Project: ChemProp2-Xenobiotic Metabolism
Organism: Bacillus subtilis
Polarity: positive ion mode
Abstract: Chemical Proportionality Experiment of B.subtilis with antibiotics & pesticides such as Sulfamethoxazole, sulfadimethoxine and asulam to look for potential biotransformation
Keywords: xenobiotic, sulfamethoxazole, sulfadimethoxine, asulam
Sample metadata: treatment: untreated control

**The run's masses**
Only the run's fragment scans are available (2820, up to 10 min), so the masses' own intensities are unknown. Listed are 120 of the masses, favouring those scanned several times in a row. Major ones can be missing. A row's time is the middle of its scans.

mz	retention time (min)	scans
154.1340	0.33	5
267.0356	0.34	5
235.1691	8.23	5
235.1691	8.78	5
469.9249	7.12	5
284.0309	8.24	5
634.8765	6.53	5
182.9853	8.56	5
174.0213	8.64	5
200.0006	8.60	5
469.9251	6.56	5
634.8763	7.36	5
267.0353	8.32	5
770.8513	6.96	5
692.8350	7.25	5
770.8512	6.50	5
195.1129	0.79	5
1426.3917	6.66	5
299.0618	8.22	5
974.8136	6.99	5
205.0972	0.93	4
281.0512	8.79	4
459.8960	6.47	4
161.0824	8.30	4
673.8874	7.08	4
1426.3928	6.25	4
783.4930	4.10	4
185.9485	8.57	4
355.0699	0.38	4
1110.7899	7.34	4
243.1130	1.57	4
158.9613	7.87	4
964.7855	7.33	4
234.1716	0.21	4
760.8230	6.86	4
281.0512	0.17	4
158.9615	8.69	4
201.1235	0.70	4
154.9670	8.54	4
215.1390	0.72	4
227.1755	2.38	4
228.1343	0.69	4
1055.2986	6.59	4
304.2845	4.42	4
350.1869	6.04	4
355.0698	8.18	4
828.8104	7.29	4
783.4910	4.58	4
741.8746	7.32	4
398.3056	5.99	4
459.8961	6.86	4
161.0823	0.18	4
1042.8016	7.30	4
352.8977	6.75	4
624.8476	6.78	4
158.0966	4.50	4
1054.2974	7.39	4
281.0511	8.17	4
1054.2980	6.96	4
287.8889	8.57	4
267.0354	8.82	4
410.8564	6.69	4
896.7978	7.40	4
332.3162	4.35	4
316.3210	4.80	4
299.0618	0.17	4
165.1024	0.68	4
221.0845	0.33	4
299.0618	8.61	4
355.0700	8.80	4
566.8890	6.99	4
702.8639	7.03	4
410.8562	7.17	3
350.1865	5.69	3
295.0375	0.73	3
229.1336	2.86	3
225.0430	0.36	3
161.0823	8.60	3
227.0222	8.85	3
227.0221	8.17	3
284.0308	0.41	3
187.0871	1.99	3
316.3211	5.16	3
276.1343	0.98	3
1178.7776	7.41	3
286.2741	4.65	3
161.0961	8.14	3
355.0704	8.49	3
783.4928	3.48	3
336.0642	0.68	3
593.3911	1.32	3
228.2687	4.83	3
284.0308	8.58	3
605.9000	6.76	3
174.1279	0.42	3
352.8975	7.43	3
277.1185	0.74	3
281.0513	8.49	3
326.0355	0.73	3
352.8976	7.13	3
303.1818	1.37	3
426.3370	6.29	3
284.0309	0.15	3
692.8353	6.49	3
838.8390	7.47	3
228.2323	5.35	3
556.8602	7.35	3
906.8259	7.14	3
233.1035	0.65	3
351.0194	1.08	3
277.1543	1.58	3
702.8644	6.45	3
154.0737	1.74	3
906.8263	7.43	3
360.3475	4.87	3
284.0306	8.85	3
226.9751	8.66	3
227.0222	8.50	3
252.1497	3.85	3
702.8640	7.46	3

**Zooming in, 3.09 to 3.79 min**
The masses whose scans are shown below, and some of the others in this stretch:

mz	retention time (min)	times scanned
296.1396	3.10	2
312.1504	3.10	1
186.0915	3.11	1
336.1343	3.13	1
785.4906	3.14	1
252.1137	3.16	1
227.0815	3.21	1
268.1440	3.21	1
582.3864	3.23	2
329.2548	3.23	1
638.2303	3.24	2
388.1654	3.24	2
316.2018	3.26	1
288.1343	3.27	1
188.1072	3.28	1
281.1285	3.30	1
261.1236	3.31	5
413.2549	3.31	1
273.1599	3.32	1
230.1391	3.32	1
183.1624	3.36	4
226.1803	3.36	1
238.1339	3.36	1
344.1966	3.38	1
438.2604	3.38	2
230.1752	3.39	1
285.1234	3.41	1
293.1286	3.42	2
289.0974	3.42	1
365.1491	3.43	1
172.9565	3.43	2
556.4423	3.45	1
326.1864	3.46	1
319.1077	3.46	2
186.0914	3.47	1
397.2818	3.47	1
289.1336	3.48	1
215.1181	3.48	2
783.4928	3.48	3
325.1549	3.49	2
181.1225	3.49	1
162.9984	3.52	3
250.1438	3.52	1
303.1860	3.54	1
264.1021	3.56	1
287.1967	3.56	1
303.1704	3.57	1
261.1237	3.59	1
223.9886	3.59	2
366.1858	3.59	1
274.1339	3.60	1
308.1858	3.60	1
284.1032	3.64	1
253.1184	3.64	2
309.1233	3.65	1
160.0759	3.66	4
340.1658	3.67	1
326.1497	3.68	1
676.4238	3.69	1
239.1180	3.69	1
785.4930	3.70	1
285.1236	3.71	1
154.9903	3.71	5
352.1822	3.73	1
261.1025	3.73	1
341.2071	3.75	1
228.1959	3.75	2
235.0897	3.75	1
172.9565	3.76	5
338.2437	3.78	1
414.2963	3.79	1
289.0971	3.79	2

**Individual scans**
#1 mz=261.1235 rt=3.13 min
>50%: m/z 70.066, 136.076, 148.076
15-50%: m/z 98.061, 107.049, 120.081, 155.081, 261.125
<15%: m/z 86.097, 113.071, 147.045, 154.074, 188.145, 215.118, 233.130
[M+H]+ of C14H16N2O3; probably cyclo(tyrosyl-prolyl), O=C1NC(Cc2ccc(O)cc2)C(=O)N2CCCC12 or a near isomer. Confidence 0.84. Class: Carboxylic acids and derivatives.
Fragment ions:
70.066: C4H8N+
86.097: C5H12N+
98.061: C5H8NO+
107.049: C7H7O+
113.071: C5H9N2O+
120.081: C8H10N+
136.076: C8H10NO+
147.045: C9H7O2+
148.076: C9H10NO+
155.081: C7H11N2O2+
215.118: C13H15N2O+
233.130: C13H17N2O2+
261.125: C14H17N2O3+ (precursor)

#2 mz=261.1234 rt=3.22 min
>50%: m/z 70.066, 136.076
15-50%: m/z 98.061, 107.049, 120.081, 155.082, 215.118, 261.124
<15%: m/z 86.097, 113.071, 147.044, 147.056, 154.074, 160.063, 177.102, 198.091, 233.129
cyclo(tyrosyl-prolyl), C14H16N2O3, [M+H]+, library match (level 2). SMILES c1(CC2N=C(O)C3CCCN3C2=O)ccc(O)cc1. Belongs to Organic acids and derivatives > Carboxylic acids and derivatives.
Fragment ions:
70.066: C4H8N+ pyrrolinium (proline/pyrrolidine immonium)
98.061: C5H8NO+
107.049: C7H7O+ hydroxybenzyl
113.071: C5H9N2O+
136.076: C8H10NO+ tyrosine immonium
147.044: C9H7O2+
155.082: C7H11N2O2+
233.129: C13H17N2O2+
261.124: C14H17N2O3+ (precursor)

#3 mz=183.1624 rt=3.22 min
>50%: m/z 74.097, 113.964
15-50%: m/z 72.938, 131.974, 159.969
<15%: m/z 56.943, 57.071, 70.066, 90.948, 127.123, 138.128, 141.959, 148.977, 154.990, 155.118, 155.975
By mass alone: 138.128 C9H16N+, 127.123 C7H15N2+.

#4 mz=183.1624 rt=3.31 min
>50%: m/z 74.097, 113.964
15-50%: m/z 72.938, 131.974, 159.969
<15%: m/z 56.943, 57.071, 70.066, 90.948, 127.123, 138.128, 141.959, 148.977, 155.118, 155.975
By mass alone: 138.128 C9H16N+.

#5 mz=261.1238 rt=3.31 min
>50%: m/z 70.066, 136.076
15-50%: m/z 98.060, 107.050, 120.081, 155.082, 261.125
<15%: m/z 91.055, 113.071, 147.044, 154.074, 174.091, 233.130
Level 2: cyclo(tyrosyl-prolyl) | C14H16N2O3 | [M+H]+ | O=C1C(Cc2ccc(O)cc2)N=C(O)C2CCCN12 No standard was run, so an isomer is possible. (Organic acids and derivatives / Carboxylic acids and derivatives).
Fragment ions:
70.066: C4H8N+ pyrrolinium (proline/pyrrolidine immonium)
98.060: C5H8NO+
107.050: C7H7O+ hydroxybenzyl
113.071: C5H9N2O+
136.076: C8H10NO+ tyrosine immonium
147.044: C9H7O2+
155.082: C7H11N2O2+
233.130: C13H17N2O2+
261.125: C14H17N2O3+ (precursor)

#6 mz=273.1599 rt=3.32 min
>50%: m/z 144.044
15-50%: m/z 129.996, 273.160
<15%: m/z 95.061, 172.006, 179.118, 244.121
Likely formula C16H20N2O2 ([M+H]+, ion C16H21N2O2+). Confidence 0.91.
Fragment ions:
95.061: C5H7N2+
144.044: C9H6NO+
179.118: C10H15N2O+
273.160: C16H21N2O2+ (precursor)

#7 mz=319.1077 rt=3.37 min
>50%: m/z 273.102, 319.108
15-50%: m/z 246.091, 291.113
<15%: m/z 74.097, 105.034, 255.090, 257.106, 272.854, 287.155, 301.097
Likely formula C19H14N2O3 ([M+H]+, ion C19H15N2O3+). Confidence 0.74.
Fragment ions:
105.034: C7H5O+
246.091: C17H12NO+
273.102: C18H13N2O+
291.113: C18H15N2O2+
301.097: C19H13N2O2+
319.108: C19H15N2O3+ (precursor)
Possible structures for C19H14N2O3 [M+H]+ (probability):
0.10 COc1ccccc1-c1nc(C(=O)O)cc2c1[nH]c1ccccc12
0.06 COc1ccc(-c2nc(C(=O)O)cc3c2[nH]c2ccccc23)cc1
0.84 something else

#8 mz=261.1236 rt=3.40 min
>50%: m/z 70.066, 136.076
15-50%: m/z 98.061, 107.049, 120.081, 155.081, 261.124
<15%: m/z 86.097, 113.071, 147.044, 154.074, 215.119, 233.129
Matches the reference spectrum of cyclo(tyrosyl-prolyl). Formula C14H16N2O3, ion [M+H]+, structure O=C1C(Cc2ccc(O)cc2)N=C(O)C2CCCN12. Class: Organic acids and derivatives / Carboxylic acids and derivatives.
Fragment ions:
70.066: C4H8N+ pyrrolinium (proline/pyrrolidine immonium)
98.061: C5H8NO+
107.049: C7H7O+ hydroxybenzyl
113.071: C5H9N2O+
136.076: C8H10NO+ tyrosine immonium
147.044: C9H7O2+
155.081: C7H11N2O2+
233.129: C13H17N2O2+
261.124: C14H17N2O3+ (precursor)

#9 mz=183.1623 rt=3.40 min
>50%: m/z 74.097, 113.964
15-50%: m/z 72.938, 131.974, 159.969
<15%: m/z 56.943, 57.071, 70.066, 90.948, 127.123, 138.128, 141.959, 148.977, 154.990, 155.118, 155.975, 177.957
By mass alone: 138.128 C9H16N+.

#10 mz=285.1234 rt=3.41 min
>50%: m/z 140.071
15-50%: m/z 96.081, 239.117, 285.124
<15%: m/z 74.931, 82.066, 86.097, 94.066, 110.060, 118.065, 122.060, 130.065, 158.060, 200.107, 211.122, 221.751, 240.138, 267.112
Composition C16H17N2O3+; not identified further. Confidence 0.99.
Fragment ions:
82.066: C5H8N+
94.066: C6H8N+
96.081: C6H10N+
110.060: C6H8NO+
118.065: C8H8N+
122.060: C7H8NO+
130.065: C9H8N+
140.071: C7H10NO2+
158.060: C10H8NO+
200.107: C13H14NO+
267.112: C16H15N2O2+
285.124: C16H17N2O3+ (precursor)

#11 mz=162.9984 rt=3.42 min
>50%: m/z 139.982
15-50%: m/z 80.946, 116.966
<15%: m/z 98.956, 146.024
Likely inorganic or metal-containing ion. Confidence 0.80.

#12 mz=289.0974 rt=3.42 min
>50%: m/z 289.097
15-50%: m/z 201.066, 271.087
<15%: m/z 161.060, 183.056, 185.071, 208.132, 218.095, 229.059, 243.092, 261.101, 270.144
Likely formula C18H12N2O2 ([M+H]+, ion C18H13N2O2+). Confidence 0.71.
Fragment ions:
161.060: C10H9O2+
183.056: C11H7N2O+
185.071: C11H9N2O+
201.066: C11H9N2O2+
243.092: C17H11N2+
271.087: C18H11N2O+
289.097: C18H13N2O2+ (precursor)
Possible structures for C18H12N2O2 [M+H]+ (probability):
0.11 Xantocillin, [C-]#[N+]C(=Cc1ccc(O)cc1)C(=Cc1ccc(O)cc1)[N+]#[C-]
0.04 O=C(c1ccccc1)c1ccnc(C(=O)c2ccccc2)n1 (in silico)
0.85 something else

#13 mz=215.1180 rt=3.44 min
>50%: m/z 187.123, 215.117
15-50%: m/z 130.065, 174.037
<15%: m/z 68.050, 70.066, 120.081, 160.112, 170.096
Composition C13H15N2O+; not identified further. Confidence 0.92.
Fragment ions:
68.050: C4H6N+
70.066: C4H8N+
120.081: C8H10N+
130.065: C9H8N+
160.112: C11H14N+
170.096: C12H12N+
187.123: C12H15N2+
215.117: C13H15N2O+ (precursor)

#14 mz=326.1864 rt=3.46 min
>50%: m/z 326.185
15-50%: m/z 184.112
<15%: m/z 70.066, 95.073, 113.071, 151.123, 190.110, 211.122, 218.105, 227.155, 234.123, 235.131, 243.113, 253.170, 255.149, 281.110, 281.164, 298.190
Tentative composition C19H24N3O2+. Confidence 0.56.
Fragment ions:
70.066: C4H8N+
113.071: C5H9N2O+
151.123: C9H15N2+
184.112: C13H14N+
190.110: C11H14N2O+•
211.122: C14H15N2+
218.105: C12H14N2O2+•
227.155: C15H19N2+
235.131: C12H17N3O2+•
243.113: C14H15N2O2+
253.170: C17H21N2+
255.149: C16H19N2O+
326.185: C19H24N3O2+ (precursor)

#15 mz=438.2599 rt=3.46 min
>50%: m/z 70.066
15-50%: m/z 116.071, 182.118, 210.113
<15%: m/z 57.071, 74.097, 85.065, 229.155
Likely formula C22H35N3O6 ([M+H]+, ion C22H36N3O6+). Confidence 0.86. Class: Polypeptides.
Fragment ions:
57.071: C4H9+
70.066: C4H8N+
74.097: C4H12N+
85.065: C5H9O+
116.071: C5H10NO2+
182.118: C10H16NO2+
210.113: C11H16NO3+
229.155: C11H21N2O3+

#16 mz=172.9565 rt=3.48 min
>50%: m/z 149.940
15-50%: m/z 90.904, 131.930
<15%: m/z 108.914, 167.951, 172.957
Likely inorganic or metal-containing ion. Confidence 0.80.

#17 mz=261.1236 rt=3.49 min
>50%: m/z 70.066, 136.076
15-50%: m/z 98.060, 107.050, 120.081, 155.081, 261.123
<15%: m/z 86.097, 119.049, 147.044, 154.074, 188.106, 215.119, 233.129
cyclo(tyrosyl-prolyl), C14H16N2O3, [M+H]+, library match (level 2). SMILES O=C1C(Cc2ccc(O)cc2)N=C(O)C2CCCN12. Class: Organic acids and derivatives > Carboxylic acids and derivatives.
Fragment ions:
70.066: C4H8N+ pyrrolinium (proline/pyrrolidine immonium)
98.060: C5H8NO+
107.050: C7H7O+ hydroxybenzyl
119.049: C8H7O+
136.076: C8H10NO+ tyrosine immonium
147.044: C9H7O2+
155.081: C7H11N2O2+
188.106: C12H14NO+
233.129: C13H17N2O2+
261.123: C14H17N2O3+ (precursor)

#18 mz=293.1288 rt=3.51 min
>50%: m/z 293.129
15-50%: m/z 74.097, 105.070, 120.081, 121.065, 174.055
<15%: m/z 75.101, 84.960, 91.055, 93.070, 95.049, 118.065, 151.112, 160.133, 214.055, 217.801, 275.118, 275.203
Composition C18H17N2O2+; not identified further. Confidence 0.99.
Fragment ions:
91.055: C7H7+
93.070: C7H9+
95.049: C6H7O+
105.070: C8H9+
118.065: C8H8N+
120.081: C8H10N+
121.065: C8H9O+
174.055: C10H8NO2+
275.118: C18H15N2O+
293.129: C18H17N2O2+ (precursor)

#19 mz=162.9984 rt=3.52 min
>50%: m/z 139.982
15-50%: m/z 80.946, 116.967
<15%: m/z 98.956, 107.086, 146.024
Likely inorganic or metal-containing ion. Confidence 0.80.

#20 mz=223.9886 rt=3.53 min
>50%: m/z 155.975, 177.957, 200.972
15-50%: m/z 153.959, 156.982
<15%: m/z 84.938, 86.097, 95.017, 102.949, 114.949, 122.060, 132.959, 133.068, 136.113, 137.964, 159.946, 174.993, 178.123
Likely inorganic or metal-containing ion. Confidence 0.80.

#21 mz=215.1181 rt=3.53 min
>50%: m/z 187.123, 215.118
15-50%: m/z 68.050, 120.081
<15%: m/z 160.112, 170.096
Composition C13H15N2O+; not identified further. Confidence 0.99.
Fragment ions:
68.050: C4H6N+
120.081: C8H10N+
160.112: C11H14N+
170.096: C12H12N+
187.123: C12H15N2+
215.118: C13H15N2O+ (precursor)

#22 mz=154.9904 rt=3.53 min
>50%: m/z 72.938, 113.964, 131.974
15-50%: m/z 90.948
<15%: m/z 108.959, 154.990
Likely inorganic or metal-containing ion. Confidence 0.80.

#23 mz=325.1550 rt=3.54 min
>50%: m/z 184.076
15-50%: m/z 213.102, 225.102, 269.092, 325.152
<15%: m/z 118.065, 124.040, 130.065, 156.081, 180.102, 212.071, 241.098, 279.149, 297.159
Best formula C19H20N2O3 as [M+H]+; not identified further.
Fragment ions:
118.065: C8H8N+
124.040: C6H6NO2+
130.065: C9H8N+
156.081: C11H10N+
180.102: C10H14NO2+
184.076: C12H10NO+
212.071: C13H10NO2+
213.102: C13H13N2O+
225.102: C14H13N2O+
241.098: C14H13N2O2+
269.092: C15H13N2O3+
279.149: C18H19N2O+
325.152: C19H21N2O3+ (precursor)

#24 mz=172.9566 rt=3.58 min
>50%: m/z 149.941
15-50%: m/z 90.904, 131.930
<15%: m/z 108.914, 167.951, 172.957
Likely inorganic or metal-containing ion. Confidence 0.80.

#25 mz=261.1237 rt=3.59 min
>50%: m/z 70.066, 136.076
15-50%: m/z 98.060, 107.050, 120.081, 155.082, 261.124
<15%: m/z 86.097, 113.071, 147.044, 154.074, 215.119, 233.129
cyclo(tyrosyl-prolyl), C14H16N2O3, [M+H]+, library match (level 2). SMILES O=C1C(Cc2ccc(O)cc2)N=C(O)C2CCCN12. Belongs to Carboxylic acids and derivatives.
Fragment ions:
70.066: C4H8N+ pyrrolinium (proline/pyrrolidine immonium)
98.060: C5H8NO+
107.050: C7H7O+ hydroxybenzyl
113.071: C5H9N2O+
136.076: C8H10NO+ tyrosine immonium
147.044: C9H7O2+
155.082: C7H11N2O2+
233.129: C13H17N2O2+
261.124: C14H17N2O3+ (precursor)

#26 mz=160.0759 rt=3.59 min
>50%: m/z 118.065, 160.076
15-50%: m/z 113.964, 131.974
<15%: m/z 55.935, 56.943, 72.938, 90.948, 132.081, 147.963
Likely formula C10H9NO ([M+H]+, ion C10H10NO+).

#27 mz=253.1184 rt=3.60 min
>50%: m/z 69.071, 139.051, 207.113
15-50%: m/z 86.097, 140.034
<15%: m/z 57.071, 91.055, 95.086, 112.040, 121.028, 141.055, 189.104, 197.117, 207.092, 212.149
Likely formula C12H16N2O4 ([M+H]+, ion C12H17N2O4+). Confidence 0.98. Class: Carboxylic acids and derivatives.
Fragment ions:
57.071: C4H9+
69.071: C5H9+
86.097: C5H12N+
91.055: C7H7+
95.086: C7H11+
112.040: C5H6NO2+
121.028: C7H5O2+
139.051: C6H7N2O2+
140.034: C6H6NO3+
197.117: C11H17O3+
207.113: C11H15N2O2+
Possible structures for C12H16N2O4 [M+H]+ (probability):
0.44 CCC(C)C(NC(=O)c1ncccc1O)C(=O)O
0.04 CCC(C)C(NC(=O)c1ccc[nH]c1=O)C(=O)O
0.52 something else

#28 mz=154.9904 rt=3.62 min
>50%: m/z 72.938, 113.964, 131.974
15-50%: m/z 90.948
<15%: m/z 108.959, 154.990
Likely inorganic or metal-containing ion. Confidence 0.80.

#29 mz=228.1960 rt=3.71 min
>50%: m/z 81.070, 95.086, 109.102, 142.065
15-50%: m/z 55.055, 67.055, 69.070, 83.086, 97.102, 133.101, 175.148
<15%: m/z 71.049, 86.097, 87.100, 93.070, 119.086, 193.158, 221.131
Composition C13H26NO2+; not identified further. Confidence 1.00.
Fragment ions:
55.055: C4H7+
67.055: C5H7+
69.070: C5H9+
71.049: C4H7O+
81.070: C6H9+
83.086: C6H11+
86.097: C5H12N+
93.070: C7H9+
95.086: C7H11+
97.102: C7H13+
109.102: C8H13+
119.086: C9H11+
133.101: C10H13+
175.148: C13H19+
193.158: C13H21O+

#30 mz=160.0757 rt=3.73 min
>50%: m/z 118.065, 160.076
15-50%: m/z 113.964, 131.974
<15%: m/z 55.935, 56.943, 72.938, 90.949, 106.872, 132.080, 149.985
Likely formula C10H9NO ([M+H]+, ion C10H10NO+). Confidence 0.95. Class: Indoles and derivatives.
Fragment ions:
118.065: C8H8N+
132.080: C9H10N+
160.076: C10H10NO+ (precursor)
Possible structures for C10H9NO [M+H]+ (probability):
0.15 3-Acetylindole, CC(=O)c1c[nH]c2ccccc12
0.07 Indole-3-acetaldehyde, O=CCc1c[nH]c2ccccc12
0.78 something else

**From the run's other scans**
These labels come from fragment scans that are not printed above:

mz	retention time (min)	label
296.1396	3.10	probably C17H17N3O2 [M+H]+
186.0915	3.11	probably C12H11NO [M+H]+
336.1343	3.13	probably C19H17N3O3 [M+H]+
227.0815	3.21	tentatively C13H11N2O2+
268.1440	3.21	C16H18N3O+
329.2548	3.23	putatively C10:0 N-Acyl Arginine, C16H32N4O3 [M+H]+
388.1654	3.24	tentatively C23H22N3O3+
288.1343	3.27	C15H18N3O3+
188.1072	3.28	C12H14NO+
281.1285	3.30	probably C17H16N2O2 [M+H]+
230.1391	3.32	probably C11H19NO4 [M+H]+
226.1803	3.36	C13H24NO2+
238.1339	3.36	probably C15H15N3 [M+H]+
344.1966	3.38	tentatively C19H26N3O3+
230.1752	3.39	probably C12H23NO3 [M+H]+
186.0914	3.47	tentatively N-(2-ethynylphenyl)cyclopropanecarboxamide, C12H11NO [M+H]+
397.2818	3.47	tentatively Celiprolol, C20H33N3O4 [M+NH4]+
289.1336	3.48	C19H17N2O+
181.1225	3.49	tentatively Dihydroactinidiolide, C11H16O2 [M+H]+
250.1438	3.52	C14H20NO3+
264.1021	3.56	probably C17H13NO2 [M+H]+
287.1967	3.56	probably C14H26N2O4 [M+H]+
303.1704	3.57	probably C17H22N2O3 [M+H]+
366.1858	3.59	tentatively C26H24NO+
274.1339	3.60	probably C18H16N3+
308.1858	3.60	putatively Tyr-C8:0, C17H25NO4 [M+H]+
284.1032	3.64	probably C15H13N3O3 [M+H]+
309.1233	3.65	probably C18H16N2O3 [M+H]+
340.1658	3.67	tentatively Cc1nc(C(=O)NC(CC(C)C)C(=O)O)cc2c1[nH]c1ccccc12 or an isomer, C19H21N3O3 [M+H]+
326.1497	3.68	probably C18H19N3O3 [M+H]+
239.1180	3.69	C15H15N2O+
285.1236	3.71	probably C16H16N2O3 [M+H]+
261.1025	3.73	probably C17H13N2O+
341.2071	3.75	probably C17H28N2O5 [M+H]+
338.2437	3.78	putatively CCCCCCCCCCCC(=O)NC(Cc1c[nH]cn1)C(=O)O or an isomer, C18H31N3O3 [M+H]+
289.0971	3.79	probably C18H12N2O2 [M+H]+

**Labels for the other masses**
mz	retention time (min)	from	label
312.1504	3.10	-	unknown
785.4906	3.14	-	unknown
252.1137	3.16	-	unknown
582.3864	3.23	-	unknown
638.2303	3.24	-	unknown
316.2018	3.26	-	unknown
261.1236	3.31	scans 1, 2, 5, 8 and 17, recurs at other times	likely cyclo(tyrosyl-prolyl) or an isomer, C14H16N2O3 [M+H]+ (perhaps background, or a peak's tail)
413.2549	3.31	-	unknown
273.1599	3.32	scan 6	probably C16H20N2O2 [M+H]+
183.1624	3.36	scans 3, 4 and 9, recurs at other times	unknown (perhaps background, or a peak's tail)
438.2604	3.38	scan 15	probably C22H35N3O6 [M+H]+
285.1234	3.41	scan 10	C16H17N2O3+
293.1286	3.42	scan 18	C18H17N2O2+
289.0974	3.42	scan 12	probably C18H12N2O2 [M+H]+
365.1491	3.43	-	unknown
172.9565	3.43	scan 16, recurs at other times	probably an inorganic or metal-containing ion (perhaps background, or a peak's tail)
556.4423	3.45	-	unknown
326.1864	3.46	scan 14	tentatively C19H24N3O2+
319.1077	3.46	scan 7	probably C19H14N2O3 [M+H]+
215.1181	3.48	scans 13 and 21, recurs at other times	C13H15N2O+ (perhaps background, or a peak's tail)
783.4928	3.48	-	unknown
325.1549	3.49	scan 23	probably C19H20N2O3 [M+H]+
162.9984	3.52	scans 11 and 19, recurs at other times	probably an inorganic or metal-containing ion (perhaps background, or a peak's tail)
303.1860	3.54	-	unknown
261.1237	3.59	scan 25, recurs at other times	putatively cyclo(tyrosyl-prolyl), C14H16N2O3 [M+H]+ (perhaps background, or a peak's tail)
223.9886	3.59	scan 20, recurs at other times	probably an inorganic or metal-containing ion (perhaps background, or a peak's tail)
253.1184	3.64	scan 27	probably C12H16N2O4 [M+H]+
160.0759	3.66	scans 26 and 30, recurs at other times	probably C10H9NO [M+H]+ (perhaps background, or a peak's tail)
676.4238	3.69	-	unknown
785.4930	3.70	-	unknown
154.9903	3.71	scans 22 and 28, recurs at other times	probably an inorganic or metal-containing ion (perhaps background, or a peak's tail)
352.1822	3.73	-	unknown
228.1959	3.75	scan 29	C13H26NO2+
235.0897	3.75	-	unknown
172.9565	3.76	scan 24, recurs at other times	probably an inorganic or metal-containing ion (perhaps background, or a peak's tail)
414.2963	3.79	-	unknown